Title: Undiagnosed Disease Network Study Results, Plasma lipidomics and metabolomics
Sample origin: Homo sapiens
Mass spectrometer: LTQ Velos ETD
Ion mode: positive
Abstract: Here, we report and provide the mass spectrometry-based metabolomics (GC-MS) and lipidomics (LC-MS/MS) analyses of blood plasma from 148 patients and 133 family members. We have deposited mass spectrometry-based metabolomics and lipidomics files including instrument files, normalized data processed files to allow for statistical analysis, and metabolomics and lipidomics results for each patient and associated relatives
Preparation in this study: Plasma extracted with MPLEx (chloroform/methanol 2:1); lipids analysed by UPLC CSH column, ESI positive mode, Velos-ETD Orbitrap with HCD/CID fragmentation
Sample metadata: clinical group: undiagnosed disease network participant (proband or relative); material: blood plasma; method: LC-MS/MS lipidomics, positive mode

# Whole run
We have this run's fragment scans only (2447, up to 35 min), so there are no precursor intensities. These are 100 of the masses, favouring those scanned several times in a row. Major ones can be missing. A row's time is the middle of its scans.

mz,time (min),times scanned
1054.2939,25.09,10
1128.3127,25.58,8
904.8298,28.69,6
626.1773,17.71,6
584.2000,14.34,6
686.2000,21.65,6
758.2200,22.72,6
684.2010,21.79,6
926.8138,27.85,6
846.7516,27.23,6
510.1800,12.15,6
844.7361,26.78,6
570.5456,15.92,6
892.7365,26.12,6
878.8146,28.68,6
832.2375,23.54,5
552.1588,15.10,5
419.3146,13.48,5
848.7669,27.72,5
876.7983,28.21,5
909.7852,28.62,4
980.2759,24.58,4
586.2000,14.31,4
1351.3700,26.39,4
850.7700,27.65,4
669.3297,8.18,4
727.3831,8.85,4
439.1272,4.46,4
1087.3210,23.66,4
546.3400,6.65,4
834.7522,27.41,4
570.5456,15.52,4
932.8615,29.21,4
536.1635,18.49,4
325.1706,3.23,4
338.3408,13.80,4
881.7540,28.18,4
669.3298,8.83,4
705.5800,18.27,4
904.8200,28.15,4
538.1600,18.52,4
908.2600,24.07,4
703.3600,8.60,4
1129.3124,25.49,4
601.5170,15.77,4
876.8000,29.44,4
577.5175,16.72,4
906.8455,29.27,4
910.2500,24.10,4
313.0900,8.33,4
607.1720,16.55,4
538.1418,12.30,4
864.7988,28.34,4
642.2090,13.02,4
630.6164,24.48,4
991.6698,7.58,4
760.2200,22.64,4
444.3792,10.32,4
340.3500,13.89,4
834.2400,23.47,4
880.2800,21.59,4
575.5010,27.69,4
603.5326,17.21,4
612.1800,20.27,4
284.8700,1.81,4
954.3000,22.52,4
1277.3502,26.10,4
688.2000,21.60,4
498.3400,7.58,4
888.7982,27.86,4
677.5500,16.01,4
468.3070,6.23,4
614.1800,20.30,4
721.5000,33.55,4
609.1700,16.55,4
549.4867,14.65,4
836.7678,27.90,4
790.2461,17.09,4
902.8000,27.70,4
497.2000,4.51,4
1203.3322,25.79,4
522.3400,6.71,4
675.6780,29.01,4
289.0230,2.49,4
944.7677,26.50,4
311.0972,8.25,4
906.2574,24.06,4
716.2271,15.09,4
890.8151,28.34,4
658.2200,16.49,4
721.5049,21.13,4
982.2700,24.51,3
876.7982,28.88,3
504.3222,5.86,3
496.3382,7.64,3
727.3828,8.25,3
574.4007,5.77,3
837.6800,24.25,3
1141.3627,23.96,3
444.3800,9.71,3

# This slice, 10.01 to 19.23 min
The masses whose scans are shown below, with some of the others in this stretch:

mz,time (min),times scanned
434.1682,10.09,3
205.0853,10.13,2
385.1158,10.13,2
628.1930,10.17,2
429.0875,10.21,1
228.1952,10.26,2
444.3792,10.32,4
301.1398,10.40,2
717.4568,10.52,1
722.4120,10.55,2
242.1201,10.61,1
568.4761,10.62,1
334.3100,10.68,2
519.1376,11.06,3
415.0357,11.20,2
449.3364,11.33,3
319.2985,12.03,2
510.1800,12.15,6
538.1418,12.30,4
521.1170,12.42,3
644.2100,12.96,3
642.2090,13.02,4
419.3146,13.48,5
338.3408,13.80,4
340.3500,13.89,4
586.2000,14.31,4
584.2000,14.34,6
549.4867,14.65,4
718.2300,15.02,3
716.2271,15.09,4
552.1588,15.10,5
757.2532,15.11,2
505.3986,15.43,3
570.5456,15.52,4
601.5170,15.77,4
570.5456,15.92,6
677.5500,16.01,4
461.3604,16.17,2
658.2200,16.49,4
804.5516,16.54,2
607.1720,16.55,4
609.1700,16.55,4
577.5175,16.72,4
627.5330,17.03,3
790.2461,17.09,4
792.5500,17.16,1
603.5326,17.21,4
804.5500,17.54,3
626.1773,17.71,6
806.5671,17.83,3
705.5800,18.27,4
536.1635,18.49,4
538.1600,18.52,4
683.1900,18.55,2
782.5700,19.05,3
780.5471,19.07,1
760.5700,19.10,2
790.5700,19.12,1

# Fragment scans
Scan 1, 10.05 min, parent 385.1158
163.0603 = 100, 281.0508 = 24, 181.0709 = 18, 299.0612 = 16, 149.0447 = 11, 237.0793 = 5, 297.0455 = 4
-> Fragments with one fitting formula: 163.0603 C6H11O5+, 149.0447 C5H9O5+. Possible markers: 163.0603 (hexose oxonium).

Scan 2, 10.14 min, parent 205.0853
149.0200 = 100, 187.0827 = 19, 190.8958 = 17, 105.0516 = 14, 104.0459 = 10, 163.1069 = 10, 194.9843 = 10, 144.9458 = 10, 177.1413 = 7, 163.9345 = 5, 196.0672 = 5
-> Ion formula probably C12H13O3+. This scan alone may not settle the call. Much of the strong signal is not assigned to this ion.

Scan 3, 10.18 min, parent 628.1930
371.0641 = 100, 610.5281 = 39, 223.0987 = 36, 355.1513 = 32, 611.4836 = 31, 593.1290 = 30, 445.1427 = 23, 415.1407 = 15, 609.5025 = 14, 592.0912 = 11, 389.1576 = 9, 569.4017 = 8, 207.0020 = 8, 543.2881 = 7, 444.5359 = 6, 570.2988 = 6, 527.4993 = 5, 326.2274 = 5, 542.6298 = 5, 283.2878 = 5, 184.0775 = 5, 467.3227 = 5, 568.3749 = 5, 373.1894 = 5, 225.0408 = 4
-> Likely siloxane background ion. This scan alone may not settle the call.

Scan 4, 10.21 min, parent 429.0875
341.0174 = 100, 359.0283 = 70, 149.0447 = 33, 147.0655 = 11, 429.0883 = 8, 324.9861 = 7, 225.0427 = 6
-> Likely siloxane background ion.

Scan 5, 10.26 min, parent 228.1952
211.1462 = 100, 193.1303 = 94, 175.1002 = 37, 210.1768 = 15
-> Ion formula probably C13H26NO2+. This scan alone may not settle the call. Much of the strong signal is not assigned to this ion.

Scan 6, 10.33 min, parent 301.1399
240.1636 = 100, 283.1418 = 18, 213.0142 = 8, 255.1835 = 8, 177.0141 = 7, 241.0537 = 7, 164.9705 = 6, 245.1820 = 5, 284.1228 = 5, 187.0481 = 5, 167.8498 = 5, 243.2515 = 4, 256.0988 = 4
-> Ion formula C16H22NaO4+; adduct and structure open. Another ion of the same compound would help confirm this.

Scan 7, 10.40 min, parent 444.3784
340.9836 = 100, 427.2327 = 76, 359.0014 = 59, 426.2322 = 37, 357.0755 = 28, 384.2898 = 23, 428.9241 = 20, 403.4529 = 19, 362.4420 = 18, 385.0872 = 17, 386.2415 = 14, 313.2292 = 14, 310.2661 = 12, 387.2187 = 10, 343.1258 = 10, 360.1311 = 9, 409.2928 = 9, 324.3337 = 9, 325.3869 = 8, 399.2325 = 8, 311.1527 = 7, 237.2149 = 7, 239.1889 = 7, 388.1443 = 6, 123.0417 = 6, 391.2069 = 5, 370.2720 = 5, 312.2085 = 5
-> Likely siloxane background ion. This scan alone may not settle the call.

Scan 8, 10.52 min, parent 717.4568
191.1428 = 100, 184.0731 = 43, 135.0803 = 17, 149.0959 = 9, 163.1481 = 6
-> Fragments with one fitting formula: 163.1481 C12H19+, 149.0959 C10H13O+, 135.0803 C9H11O+.

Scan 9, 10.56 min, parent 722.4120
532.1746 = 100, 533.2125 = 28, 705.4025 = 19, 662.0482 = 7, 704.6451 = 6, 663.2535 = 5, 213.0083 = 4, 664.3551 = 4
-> Ion formula probably C42H57N3NaO6+. This scan alone may not settle the call.

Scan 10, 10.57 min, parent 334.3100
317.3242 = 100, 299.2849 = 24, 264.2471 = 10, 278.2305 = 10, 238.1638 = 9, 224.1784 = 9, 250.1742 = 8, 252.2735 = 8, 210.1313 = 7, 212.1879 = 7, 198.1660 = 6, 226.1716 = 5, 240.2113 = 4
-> Ion formula probably C22H40NO+. This scan alone may not settle the call. Much of the strong signal is not assigned to this ion.

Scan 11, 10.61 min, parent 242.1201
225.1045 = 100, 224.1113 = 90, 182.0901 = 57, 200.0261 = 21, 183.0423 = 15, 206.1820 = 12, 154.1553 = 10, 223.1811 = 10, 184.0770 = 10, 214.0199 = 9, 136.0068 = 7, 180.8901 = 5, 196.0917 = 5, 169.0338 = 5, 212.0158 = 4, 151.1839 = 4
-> Ion formula probably C12H20NO2S+. This scan alone may not settle the call. Much of the strong signal is not assigned to this ion.

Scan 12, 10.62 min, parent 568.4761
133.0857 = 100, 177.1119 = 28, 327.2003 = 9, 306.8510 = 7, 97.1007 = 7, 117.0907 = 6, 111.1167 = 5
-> [M+NH4]+ of C30H62O8; a weak lead is CCCCCCCCCCCCCCCCOCCOCCOCCOCCOCCOCCOCCO or something close to it. Likely class: Organooxygen compounds.
Fragment ions: m/z 97.1007 C7H13+ | m/z 111.1167 C8H15+ | m/z 117.0907 C6H13O2+ | m/z 327.2003 C14H31O8+

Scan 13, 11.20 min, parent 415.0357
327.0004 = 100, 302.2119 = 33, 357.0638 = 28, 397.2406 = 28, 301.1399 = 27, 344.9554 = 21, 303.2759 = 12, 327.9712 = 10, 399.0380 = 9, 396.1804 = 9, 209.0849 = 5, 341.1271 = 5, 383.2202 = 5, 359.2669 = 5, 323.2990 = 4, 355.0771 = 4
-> Likely inorganic or metal-containing ion. This scan alone may not settle the call.

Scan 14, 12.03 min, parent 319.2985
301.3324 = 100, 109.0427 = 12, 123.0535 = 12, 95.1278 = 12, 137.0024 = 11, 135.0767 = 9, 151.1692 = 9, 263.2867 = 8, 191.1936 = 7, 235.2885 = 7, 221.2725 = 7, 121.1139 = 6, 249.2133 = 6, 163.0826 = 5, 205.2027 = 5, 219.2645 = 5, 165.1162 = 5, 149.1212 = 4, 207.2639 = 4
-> Ion formula C22H39O+; adduct and structure open. This scan alone may not settle the call. Much of the strong signal is not assigned to this ion.

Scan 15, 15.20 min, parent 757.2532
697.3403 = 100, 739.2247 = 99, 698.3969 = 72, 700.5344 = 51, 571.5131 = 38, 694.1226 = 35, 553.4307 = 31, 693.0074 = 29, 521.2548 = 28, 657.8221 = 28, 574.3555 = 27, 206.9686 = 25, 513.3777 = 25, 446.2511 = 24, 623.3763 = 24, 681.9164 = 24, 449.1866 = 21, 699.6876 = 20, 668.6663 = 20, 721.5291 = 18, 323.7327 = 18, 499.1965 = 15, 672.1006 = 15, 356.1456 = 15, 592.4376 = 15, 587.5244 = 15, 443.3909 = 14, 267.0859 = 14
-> Ion formula probably C34H45O19+. Much of the strong signal is not assigned to this ion.

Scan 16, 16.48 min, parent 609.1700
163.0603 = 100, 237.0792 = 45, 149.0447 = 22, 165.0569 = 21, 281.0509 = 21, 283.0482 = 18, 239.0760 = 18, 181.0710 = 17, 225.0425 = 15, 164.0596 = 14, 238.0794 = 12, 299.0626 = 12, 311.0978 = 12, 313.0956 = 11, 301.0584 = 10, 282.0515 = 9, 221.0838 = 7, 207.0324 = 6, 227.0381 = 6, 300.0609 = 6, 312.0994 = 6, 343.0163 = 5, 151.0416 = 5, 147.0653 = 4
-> Fragments with one fitting formula: 163.0603 C6H11O5+, 149.0447 C5H9O5+. Possible markers: 163.0603 (hexose oxonium).

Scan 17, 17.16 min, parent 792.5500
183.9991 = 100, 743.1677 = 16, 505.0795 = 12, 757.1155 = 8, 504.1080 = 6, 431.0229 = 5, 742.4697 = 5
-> Ion formula probably C45H79NO8P+. This scan alone may not settle the call.

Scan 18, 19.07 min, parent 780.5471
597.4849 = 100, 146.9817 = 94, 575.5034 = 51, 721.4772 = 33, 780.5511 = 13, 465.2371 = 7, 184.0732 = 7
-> Likely formula C42H80NO8P ([M+Na]+, ion C42H80NNaO8P+). Likely class: Glycerophospholipids.
Fragment ions: m/z 146.9817 C2H5NaO4P+ | m/z 465.2371 C23H39NaO6P+ | m/z 575.5034 C37H67O4+ | m/z 721.4772 C39H71NaO8P+ | m/z 780.5511 C42H80NNaO8P+ precursor

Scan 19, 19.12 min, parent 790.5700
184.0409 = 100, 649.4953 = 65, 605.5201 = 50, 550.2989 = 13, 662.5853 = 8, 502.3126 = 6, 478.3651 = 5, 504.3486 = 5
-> Ion formula probably C46H81NO7P+.
Fragment ions: m/z 478.3651 C25H53NO5P+ | m/z 649.4953 C39H70O5P+ | m/z 662.5853 C45H76NO2+

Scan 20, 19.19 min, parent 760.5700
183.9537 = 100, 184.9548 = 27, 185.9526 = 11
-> Ion formula probably C45H78NO8+. This scan alone may not settle the call. Much of the strong signal is not assigned to this ion.

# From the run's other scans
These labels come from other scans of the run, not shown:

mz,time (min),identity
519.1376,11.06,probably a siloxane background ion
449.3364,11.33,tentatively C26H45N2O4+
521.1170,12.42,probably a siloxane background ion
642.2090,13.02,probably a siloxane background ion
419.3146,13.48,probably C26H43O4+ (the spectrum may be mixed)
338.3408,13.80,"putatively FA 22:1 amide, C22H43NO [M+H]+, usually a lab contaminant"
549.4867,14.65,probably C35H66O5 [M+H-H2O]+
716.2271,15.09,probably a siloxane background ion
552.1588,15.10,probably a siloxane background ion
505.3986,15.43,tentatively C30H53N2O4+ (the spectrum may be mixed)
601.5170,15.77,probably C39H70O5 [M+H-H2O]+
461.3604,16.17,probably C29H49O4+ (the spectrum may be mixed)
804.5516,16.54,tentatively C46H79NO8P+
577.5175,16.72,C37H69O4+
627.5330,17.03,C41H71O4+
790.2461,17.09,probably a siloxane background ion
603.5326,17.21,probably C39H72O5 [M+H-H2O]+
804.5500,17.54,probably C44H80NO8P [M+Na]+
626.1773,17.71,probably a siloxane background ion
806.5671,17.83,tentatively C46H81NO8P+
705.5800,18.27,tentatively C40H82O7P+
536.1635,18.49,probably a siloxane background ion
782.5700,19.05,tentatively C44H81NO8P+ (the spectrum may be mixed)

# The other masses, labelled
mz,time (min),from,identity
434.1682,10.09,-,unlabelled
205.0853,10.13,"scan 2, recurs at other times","tentatively C12H13O3+ (the spectrum may be mixed) (perhaps background, or a peak's tail)"
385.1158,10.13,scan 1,unlabelled
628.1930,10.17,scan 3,probably a siloxane background ion
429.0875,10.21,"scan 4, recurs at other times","probably a siloxane background ion (perhaps background, or a peak's tail)"
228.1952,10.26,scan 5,tentatively C13H26NO2+ (the spectrum may be mixed)
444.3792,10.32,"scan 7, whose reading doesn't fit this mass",unlabelled
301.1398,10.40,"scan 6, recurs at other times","probably C16H22NaO4+ (perhaps background, or a peak's tail)"
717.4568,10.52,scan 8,unlabelled
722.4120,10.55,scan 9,tentatively C42H57N3NaO6+
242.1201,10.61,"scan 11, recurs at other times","tentatively C12H20NO2S+ (the spectrum may be mixed) (perhaps background, or a peak's tail)"
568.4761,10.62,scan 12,"tentatively CCCCCCCCCCCCCCCCOCCOCCOCCOCCOCCOCCOCCO or an isomer, C30H62O8 [M+NH4]+, usually a lab contaminant"
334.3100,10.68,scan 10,tentatively C22H40NO+ (the spectrum may be mixed)
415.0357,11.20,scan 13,probably an inorganic or metal-containing ion
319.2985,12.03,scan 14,probably C22H39O+ (the spectrum may be mixed)
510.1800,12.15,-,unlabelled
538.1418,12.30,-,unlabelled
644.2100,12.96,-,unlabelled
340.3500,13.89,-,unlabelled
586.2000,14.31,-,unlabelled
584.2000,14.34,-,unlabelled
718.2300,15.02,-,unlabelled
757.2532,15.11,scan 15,tentatively C34H45O19+ (the spectrum may be mixed)
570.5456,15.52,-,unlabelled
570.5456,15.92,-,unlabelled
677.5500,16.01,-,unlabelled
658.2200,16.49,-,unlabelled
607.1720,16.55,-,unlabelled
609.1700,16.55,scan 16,unlabelled
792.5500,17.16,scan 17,tentatively C45H79NO8P+
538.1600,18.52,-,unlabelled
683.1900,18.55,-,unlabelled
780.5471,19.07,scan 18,probably C42H80NO8P [M+Na]+
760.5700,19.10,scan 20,tentatively C45H78NO8+ (the spectrum may be mixed)
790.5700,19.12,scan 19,tentatively C46H81NO7P+